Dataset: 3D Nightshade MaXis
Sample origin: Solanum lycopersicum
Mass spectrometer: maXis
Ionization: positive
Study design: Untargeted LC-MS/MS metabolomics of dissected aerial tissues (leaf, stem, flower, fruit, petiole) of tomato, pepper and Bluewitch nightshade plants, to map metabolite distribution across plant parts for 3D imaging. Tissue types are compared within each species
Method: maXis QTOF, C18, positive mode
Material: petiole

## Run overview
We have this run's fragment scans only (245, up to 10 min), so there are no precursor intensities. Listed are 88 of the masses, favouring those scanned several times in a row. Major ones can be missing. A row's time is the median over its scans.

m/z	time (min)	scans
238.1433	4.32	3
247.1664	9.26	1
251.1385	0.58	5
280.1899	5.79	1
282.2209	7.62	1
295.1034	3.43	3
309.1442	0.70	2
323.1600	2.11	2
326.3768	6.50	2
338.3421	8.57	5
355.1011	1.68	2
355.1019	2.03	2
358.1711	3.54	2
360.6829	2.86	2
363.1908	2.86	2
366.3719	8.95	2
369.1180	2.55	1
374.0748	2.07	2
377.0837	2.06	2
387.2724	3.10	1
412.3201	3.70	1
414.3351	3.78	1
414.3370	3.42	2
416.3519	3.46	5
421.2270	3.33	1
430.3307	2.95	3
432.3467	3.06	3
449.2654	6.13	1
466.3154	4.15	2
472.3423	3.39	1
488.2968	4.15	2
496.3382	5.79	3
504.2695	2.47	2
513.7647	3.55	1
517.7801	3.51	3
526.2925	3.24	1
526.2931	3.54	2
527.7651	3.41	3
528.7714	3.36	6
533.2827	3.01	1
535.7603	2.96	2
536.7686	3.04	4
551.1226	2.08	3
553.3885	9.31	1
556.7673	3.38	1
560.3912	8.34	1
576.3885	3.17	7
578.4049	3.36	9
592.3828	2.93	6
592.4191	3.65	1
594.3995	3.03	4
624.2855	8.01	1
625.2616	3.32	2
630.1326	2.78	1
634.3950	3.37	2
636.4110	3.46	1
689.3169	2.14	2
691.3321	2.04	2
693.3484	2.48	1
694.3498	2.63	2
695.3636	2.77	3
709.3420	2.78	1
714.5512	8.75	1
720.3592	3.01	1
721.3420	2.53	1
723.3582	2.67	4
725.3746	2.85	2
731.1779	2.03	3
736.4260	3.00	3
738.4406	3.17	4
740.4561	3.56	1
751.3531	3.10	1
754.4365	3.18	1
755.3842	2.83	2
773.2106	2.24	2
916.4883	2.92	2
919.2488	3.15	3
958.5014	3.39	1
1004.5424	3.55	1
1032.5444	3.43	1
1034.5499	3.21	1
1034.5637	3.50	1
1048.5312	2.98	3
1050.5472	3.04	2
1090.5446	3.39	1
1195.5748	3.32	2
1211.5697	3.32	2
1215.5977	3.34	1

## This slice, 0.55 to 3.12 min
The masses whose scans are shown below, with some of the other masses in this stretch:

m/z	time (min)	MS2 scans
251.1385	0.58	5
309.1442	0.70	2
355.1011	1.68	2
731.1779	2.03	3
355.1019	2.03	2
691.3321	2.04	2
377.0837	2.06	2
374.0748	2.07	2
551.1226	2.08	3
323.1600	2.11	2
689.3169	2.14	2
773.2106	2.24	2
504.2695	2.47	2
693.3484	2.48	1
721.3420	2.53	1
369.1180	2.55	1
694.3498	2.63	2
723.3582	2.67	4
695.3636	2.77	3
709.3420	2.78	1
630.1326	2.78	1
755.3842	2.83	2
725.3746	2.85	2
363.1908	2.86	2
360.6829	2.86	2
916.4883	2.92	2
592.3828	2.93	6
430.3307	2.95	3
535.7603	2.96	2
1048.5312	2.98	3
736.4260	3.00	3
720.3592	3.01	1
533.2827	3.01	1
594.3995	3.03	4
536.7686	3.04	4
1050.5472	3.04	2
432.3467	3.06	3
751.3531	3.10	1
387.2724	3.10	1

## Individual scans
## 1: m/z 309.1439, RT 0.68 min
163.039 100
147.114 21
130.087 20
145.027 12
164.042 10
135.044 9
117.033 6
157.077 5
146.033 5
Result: Formula C15H20N2O5, ion [M+H]+. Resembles Caffeoyl lysine (C(=CC(=O)NCCCCC(N)C(=O)O)c1ccc(O)c(O)c1) but not peak for peak; possibly an isomer.
Annotated peaks:
- 117.033: C8H5O+
- 130.087: C6H12NO2+
- 135.044: C8H7O2+
- 147.114: C6H15N2O2+
- 163.039: C9H7O3+

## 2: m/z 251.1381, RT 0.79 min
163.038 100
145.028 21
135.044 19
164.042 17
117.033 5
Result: Likely Caffeoyl putrescin, NCCCCNC(=O)C=Cc1ccc(O)c(O)c1 (C13H18N2O3, [M+H]+).
Candidates for C13H18N2O3 [M+H]+, with the chance of each:
- Caffeoyl putrescin, NCCCCNC(=O)C=Cc1ccc(O)c(O)c1 (0.88)
- not listed (0.12)
Annotated peaks:
- 117.033: C8H5O+
- 135.044: C8H7O2+
- 163.038: C9H7O3+ caffeoyl acylium

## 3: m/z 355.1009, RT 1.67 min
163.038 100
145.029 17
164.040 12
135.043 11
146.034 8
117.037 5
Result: Level 2: Chlorogenic Acid | C16H18O9 | [M+H]+ | O=C(C=Cc1ccc(O)c(O)c1)OC1CC(O)(C(=O)O)CC(O)C1O Could also be Cryptochlorogenic acid (O=C(C=Cc1ccc(O)c(O)c1)OC1C(O)CC(O)(C(=O)O)CC1O).
Annotated peaks:
- 135.043: C8H7O2+
- 145.029: C9H5O2+
- 163.038: C9H7O3+

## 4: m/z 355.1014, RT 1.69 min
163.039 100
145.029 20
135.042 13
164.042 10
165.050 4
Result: Likely Chlorogenic Acid, O=C(C=Cc1ccc(O)c(O)c1)OC1CC(O)(C(=O)O)CC(O)C1O (C16H18O9, [M+H]+). Class: Cinnamic acids and derivatives.
Candidates for C16H18O9 [M+H]+, with the chance of each:
- Chlorogenic Acid, O=C(C=Cc1ccc(O)c(O)c1)OC1CC(O)(C(=O)O)CC(O)C1O (0.87)
- Cryptochlorogenic acid, O=C(C=Cc1ccc(O)c(O)c1)OC1C(O)CC(O)(C(=O)O)CC1O (0.04)
- not listed (0.09)
Annotated peaks:
- 145.029: C9H5O2+
- 163.039: C9H7O3+ caffeoyl acylium

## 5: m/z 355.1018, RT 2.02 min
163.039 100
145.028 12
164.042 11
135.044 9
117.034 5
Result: Neutral formula C16H18O9 ([M+H]+); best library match Chlorogenic Acid, SMILES OC(=O)C1(O)CC(O)C(O)C(OC(=O)C=Cc2ccc(O)c(O)c2)C1. The spectrum does not separate it from Cryptochlorogenic acid (O=C(C=Cc1ccc(O)c(O)c1)OC1C(O)CC(O)(C(=O)O)CC1O).
Annotated peaks:
- 117.034: C8H5O+
- 135.044: C8H7O2+
- 145.028: C9H5O2+
- 163.039: C9H7O3+

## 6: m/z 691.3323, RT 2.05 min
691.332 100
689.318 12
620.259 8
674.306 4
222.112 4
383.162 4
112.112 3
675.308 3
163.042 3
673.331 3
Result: Mass differences fit NH3 to 674.306. By mass alone: 112.112 C7H14N+. Formula candidates: C37H47N4O9+, score 0.35. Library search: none.

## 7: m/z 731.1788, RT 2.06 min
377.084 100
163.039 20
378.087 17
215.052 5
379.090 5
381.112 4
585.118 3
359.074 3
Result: Appears at about the same time as scan 5, and together they fit one molecule, C16H18O9, as [M+H]+ there and [2M+Na]+ here. So this ion is probably C32H36NaO18+.
Annotated peaks:
- 163.039: C9H7O3+
- 215.052: C7H12NaO6+

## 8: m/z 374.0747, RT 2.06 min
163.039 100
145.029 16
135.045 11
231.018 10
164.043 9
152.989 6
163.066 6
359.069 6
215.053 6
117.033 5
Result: Formula candidates: C15H15F3N3O3S+, score 0.82; C13H17N3O8P+, score 0.10. If right, neutral C15H14F3N3O3S, [M+H]+. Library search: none.

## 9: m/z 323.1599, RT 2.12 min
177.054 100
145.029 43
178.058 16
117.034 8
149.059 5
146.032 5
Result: C16H23N2O5+; most likely C16H22N2O5 as [M+H]+. No structure assigned.
Candidates for C16H22N2O5 [M+H]+, with the chance of each:
- Feruloyl lysine, COc1cc(C=CC(=O)NCCCCC(N)C(=O)O)ccc1O (in silico) (0.12)
- COc1cc(C=CC(=O)NC(CCCCN)C(=O)O)ccc1O (in silico) (0.03)
- not listed (0.85)
Annotated peaks:
- 117.034: C8H5O+
- 145.029: C9H5O2+
- 149.059: C9H9O2+
- 177.054: C10H9O3+

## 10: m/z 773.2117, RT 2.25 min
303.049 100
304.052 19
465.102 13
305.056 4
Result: Tentatively CC1OC(OCC2OC(Oc3cc(O)c4c(=O)c(OC5OC(CO)C(O)C(O)C5O)c(-c5ccc(O)c(O)c5)oc4c3)C(O)C(O)C2O)C(O)C(O)C1O or a related isomer (C33H40O21, [M+H]+). Class: Flavonoids.
Annotated peaks:
- 303.049: C15H11O7+
- 465.102: C21H21O12+

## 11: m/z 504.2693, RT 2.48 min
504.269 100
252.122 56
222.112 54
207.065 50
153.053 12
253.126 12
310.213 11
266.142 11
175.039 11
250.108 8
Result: C26H38N3O7+; most likely C26H37N3O7 as [M+H]+. No structure assigned.
Candidates for C26H37N3O7 [M+H]+, with the chance of each:
- COc1cc(CCC(=O)NCCCCNCCCNC(=O)CCc2ccc(O)c(O)c2)cc(O)c1O (in silico) (0.08)
- COc1c(O)ccc(CCC(=O)NCCCCNCCCNC(=O)CCc2ccc(O)c(O)c2)c1O (in silico) (0.03)
- COc1cc(CCC(=O)NCCCNCCCCNC(=O)CCc2ccc(O)c(O)c2)cc(O)c1O (in silico) (0.03)
- not listed (0.86)
Annotated peaks:
- 175.039: C10H7O3+
- 207.065: C11H11O4+
- 222.112: C12H16NO3+
- 250.108: C13H16NO4+
- 252.122: C13H18NO4+
- 310.213: C16H28N3O3+
- 504.269: precursor

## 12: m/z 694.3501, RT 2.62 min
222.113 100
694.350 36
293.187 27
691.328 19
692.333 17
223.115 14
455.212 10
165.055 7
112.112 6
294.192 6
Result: [M+H]+ of C37H48N4O9; best candidate, uncertain: O=C(C=Cc1ccc(O)c(O)c1)NCCCN(CCCCNCCCNC(=O)CCc1ccc(O)c(O)c1)C(=O)CCc1ccc(O)c(O)c1. Class: Phenols. What was isolated is the M+1 isotope of that ion.

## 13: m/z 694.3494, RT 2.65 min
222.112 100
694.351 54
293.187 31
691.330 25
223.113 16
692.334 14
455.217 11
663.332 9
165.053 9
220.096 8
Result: [M+H]+ of C37H48N4O9; best candidate, uncertain: O=C(C=Cc1ccc(O)c(O)c1)NCCCN(CCCCNCCCNC(=O)CCc1ccc(O)c(O)c1)C(=O)CCc1ccc(O)c(O)c1. What was isolated is the M+1 isotope of that ion.

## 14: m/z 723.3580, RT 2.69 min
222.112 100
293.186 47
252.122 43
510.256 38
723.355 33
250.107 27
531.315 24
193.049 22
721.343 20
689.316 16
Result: No confident formula. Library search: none.

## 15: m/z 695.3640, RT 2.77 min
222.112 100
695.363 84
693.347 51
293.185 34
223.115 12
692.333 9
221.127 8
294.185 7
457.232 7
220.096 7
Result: C37H51N4O9+; most likely C37H50N4O9 as [M+H]+. No structure assigned. Class: Phenols.
Candidates for C37H50N4O9 [M+H]+, with the chance of each:
- NCCCN(CCCCN(CCCNC(=O)CCc1ccc(O)c(O)c1)C(=O)CCc1ccc(O)c(O)c1)C(=O)CCc1ccc(O)c(O)c1 (0.19)
- O=C(CCc1ccc(O)c(O)c1)NCCCNCCCCN(CCCNC(=O)CCc1ccc(O)c(O)c1)C(=O)CCc1ccc(O)c(O)c1 (in silico) (0.19)
- not listed (0.62)
Annotated peaks:
- 220.096: C12H14NO3+
- 221.127: C12H17N2O2+
- 222.112: C12H16NO3+
- 293.185: C16H25N2O3+
- 294.185: C20H24NO+
- 695.363: precursor

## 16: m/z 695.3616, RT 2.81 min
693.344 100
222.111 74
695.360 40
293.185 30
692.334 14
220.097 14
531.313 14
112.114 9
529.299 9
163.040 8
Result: C37H51N4O9+; most likely C37H50N4O9 as [M+H]+. No structure assigned.
Candidates for C37H50N4O9 [M+H]+, with the chance of each:
- O=C(CCc1ccc(O)c(O)c1)NCCCNCCCCN(CCCNC(=O)CCc1ccc(O)c(O)c1)C(=O)CCc1ccc(O)c(O)c1 (in silico) (0.18)
- NCCCN(CCCCN(CCCNC(=O)CCc1ccc(O)c(O)c1)C(=O)CCc1ccc(O)c(O)c1)C(=O)CCc1ccc(O)c(O)c1 (0.17)
- NCCCNCCCCNCCC(C(=O)CCc1ccc(O)c(O)c1)N(C(=O)CCc1ccc(O)c(O)c1)C(=O)CCc1ccc(O)c(O)c1 (0.05)
- not listed (0.60)
Annotated peaks:
- 220.097: C12H14NO3+
- 293.185: C16H25N2O3+
- 695.360: precursor

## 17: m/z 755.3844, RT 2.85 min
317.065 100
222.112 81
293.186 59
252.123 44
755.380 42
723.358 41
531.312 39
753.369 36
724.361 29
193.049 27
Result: Mass differences fit CH4O to 723.358. No confident formula. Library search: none.

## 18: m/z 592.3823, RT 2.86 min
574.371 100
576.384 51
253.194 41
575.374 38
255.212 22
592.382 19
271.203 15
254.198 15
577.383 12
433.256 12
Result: C33H54NO8+; most likely C33H53NO8 as [M+H]+. No structure assigned. Class: Steroids and steroid derivatives.
Annotated peaks:
- 253.194: C19H25+
- 255.212: C19H27+
- 433.256: C25H37O6+
- 574.371: C33H52NO7+ (H2O lost)
- 592.382: precursor

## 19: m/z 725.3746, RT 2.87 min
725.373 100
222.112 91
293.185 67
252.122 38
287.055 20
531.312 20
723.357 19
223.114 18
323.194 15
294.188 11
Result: Best ion formula, uncertain: C38H53N4O10+.
Annotated peaks:
- 222.112: C12H16NO3+
- 252.122: C13H18NO4+
- 293.185: C16H25N2O3+
- 725.373: precursor

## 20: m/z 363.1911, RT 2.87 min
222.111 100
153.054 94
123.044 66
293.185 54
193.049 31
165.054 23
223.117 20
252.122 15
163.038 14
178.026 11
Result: Formula candidates: C19H27N2O5+, score 0.24. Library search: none.

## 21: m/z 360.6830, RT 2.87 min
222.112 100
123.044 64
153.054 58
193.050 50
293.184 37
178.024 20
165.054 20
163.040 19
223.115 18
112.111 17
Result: By mass alone: 112.111 C7H14N+. No confident formula. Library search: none.

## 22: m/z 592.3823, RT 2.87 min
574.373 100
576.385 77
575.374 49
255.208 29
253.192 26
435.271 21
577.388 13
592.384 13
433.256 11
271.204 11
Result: Best ion formula, uncertain: C33H54NO8+. This scan alone may not settle the call.

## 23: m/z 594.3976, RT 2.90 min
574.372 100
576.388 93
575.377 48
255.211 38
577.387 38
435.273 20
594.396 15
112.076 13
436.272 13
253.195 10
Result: Best ion formula, uncertain: C33H56NO8+.

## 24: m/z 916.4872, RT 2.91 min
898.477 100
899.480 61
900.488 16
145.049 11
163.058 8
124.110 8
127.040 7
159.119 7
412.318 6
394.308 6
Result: C45H74NO18+; most likely C45H73NO18 as [M+H]+. No structure assigned. Class: Steroids and steroid derivatives.
Annotated peaks:
- 127.040: C6H7O3+
- 145.049: C6H9O4+
- 898.477: C45H72NO17+ (H2O lost)

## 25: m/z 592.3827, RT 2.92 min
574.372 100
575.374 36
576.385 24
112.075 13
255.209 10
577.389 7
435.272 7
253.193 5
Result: C33H54NO8+; most likely C33H53NO8 as [M+H]+. No structure assigned.
Candidates for C33H53NO8 [M+H]+, with the chance of each:
- CC1CNC2(OC3CC4C5CC=C6CC(OC7OC(CO)C(O)C(O)C7O)CCC6(C)C5CCC4(C)C3C2C)C(O)C1 (in silico) (0.11)
- not listed (0.89)
Annotated peaks:
- 112.075: C6H10NO+
- 253.193: C19H25+
- 255.209: C19H27+
- 435.272: C25H39O6+
- 574.372: C33H52NO7+ (H2O lost)

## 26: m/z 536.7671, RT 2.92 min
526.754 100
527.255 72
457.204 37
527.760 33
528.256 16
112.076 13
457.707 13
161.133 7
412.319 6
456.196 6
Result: By mass alone: 161.133 C12H17+, 112.076 C6H10NO+. No confident formula. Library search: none.

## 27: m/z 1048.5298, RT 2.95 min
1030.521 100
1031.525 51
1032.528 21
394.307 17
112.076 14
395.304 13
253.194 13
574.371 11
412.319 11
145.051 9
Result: C50H82NO22+; most likely C50H81NO22 as [M+H]+. No structure assigned. Class: Steroids and steroid derivatives.
Annotated peaks:
- 112.076: C6H10NO+
- 145.051: C6H9O4+
- 253.194: C19H25+
- 1030.521: C50H80NO21+ (H2O lost)

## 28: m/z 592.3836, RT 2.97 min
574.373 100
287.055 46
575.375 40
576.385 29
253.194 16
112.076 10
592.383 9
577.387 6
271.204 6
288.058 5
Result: Best ion formula, uncertain: C33H54NO8+.
Candidates for C33H53NO8 [M+H]+, with the chance of each:
- Edpetiline, CC1CCC2N(C1)CC1C3CC4C(CC(=O)C5CC(OC6OC(CO)C(O)C(O)C6O)CCC54C)C3CCC1C2(C)O (0.11)
- CC1CNC2C(C)C3C(CC4C5CC=C6CC(OC7OC(CO)C(O)C(O)C7O)CCC6(C)C5CCC43C)OC2(O)C1 (in silico) (0.10)
- not listed (0.79)
Annotated peaks:
- 112.076: C6H10NO+
- 253.194: C19H25+
- 271.204: C19H27O+
- 287.055: C15H11O6+
- 574.373: C33H52NO7+ (H2O lost)
- 592.383: precursor

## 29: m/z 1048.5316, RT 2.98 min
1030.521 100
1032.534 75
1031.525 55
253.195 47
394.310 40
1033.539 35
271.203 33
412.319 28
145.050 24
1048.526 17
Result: C50H82NO22+; most likely C50H81NO22 as [M+H]+. No structure assigned. Class: Steroids and steroid derivatives.
Annotated peaks:
- 145.050: C6H9O4+
- 253.195: C19H25+
- 394.310: C27H40NO+
- 1030.521: C50H80NO21+ (H2O lost)
- 1048.526: precursor

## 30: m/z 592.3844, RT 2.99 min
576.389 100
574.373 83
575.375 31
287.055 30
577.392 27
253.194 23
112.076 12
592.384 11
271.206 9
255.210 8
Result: C33H54NO8+; most likely C33H53NO8 as [M+H]+. No structure assigned.

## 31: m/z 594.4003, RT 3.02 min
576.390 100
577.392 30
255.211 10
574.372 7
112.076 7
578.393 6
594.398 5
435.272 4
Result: Best ion formula, uncertain: C33H56NO8+. Class: Steroids and steroid derivatives.
Annotated peaks:
- 112.076: C6H10NO+
- 255.211: C19H27+
- 435.272: C25H39O6+
- 576.390: C33H54NO7+ (H2O lost)
- 594.398: precursor

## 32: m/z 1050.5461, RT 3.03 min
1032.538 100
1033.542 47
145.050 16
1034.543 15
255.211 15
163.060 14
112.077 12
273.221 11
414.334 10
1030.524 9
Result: C50H84NO22+; most likely C50H83NO22 as [M+H]+. No structure assigned. Class: Steroids and steroid derivatives.
Candidates for C50H83NO22 [M+H]+, with the chance of each:
- Lycoperoside H, CC1CNC2C(C)C3C(CC4C5CCC6CC(OC7OC(CO)C(OC8OC(CO)C(O)C(OC9OCC(O)C(O)C9O)C8OC8OC(CO)C(O)C(O)C8O)C(O)C7O)CCC6(C)C5CCC43C)OC2(O)C1 (0.18)
- CC1CNC2(OC3CC4C5CCC6CC(OC7OC(CO)C(OC8OC(CO)C(O)C(OC9OCC(O)C(O)C9O)C8OC8OC(CO)C(O)C(O)C8O)C(O)C7O)CCC6(C)C5CCC4(C)C3C2C)C(O)C1 (in silico) (0.15)
- not listed (0.67)
Annotated peaks:
- 112.077: C6H10NO+
- 145.050: C6H9O4+
- 163.060: C6H11O5+
- 255.211: C19H27+
- 273.221: C19H29O+
- 1032.538: C50H82NO21+ (H2O lost)

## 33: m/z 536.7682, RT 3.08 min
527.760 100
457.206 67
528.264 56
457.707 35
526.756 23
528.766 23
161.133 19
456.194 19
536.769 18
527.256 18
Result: By mass alone: 161.133 C12H17+. No confident formula. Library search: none.

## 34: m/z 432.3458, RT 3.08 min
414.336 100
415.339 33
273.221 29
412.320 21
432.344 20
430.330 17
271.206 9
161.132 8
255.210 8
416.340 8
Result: Tentatively CC1CNC2C(C)C3C(CC4C5CCC6CC(O)CCC6(C)C5CCC43C)OC2(O)C1 or a related isomer (C27H45NO3, [M+H]+).
Candidates for C27H45NO3 [M+H]+, with the chance of each:
- CC1CNC2C(C)C3C(CC4C5CCC6CC(O)CCC6(C)C5CCC43C)OC2(O)C1 (0.35)
- CC1CNC2(CC1O)OC1CC3C4CCC5CC(O)CCC5(C)C4CCC3(C)C1C2C (0.06)
- Peimine, CC1CCC2N(C1)CC1C3CC4C(CC(O)C5CC(O)CCC54C)C3CCC1C2(C)O (0.03)
- not listed (0.56)
Annotated peaks:
- 161.132: C12H17+
- 255.210: C19H27+
- 271.206: C19H27O+
- 273.221: C19H29O+
- 414.336: C27H44NO2+ (H2O lost)
- 432.344: precursor

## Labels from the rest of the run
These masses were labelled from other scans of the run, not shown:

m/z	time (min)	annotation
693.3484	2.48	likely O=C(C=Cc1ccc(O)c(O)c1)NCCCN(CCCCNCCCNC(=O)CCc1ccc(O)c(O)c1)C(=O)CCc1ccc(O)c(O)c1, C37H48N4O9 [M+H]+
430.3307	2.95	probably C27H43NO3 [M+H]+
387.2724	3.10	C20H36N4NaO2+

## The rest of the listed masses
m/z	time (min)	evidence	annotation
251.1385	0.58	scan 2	likely Caffeoyl putrescin, C13H18N2O3 [M+H]+
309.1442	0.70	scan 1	tentatively Caffeoyl lysine or an isomer, C15H20N2O5 [M+H]+
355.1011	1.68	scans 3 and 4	putatively Chlorogenic Acid or an isomer, C16H18O9 [M+H]+
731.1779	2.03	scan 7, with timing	probably [2M+Na]+ of the molecule that gives 355.1019 (putatively Chlorogenic Acid or an isomer)
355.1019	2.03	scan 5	putatively Chlorogenic Acid or an isomer, C16H18O9 [M+H]+
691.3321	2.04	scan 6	unknown
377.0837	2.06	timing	probably [M+Na]+ of the molecule that gives 355.1019 (putatively Chlorogenic Acid or an isomer)
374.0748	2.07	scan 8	unknown
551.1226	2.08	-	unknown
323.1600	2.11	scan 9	probably C16H22N2O5 [M+H]+
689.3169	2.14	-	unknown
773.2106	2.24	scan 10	tentatively CC1OC(OCC2OC(Oc3cc(O)c4c(=O)c(OC5OC(CO)C(O)C(O)C5O)c(-c5ccc(O)c(O)c5)oc4c3)C(O)C(O)C2O)C(O)C(O)C1O or an isomer, C33H40O21 [M+H]+
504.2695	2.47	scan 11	probably C26H37N3O7 [M+H]+
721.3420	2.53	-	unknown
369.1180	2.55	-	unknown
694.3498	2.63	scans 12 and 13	perhaps an isotope peak of C37H49N4O9+
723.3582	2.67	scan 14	unknown
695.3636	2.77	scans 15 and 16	probably C37H50N4O9 [M+H]+
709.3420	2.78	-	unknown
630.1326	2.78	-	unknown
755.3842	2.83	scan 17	unknown
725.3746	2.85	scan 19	tentatively C38H53N4O10+
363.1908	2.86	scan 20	unknown
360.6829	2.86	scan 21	unknown
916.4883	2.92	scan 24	probably C45H73NO18 [M+H]+
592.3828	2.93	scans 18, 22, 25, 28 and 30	probably C33H53NO8 [M+H]+
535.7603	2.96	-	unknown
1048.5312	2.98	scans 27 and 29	probably C50H81NO22 [M+H]+
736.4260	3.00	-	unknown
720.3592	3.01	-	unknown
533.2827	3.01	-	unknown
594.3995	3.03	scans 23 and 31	tentatively C33H56NO8+
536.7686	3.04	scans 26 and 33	unknown
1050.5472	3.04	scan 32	probably C50H83NO22 [M+H]+
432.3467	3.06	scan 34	tentatively CC1CNC2C(C)C3C(CC4C5CCC6CC(O)CCC6(C)C5CCC43C)OC2(O)C1 or an isomer, C27H45NO3 [M+H]+
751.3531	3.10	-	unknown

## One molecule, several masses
- At 2.03 min, 3 masses probably come from one molecule, putatively Chlorogenic Acid or an isomer (C16H18O9): 355.1019 [M+H]+, 377.0837 [M+Na]+ and 731.1779 [2M+Na]+.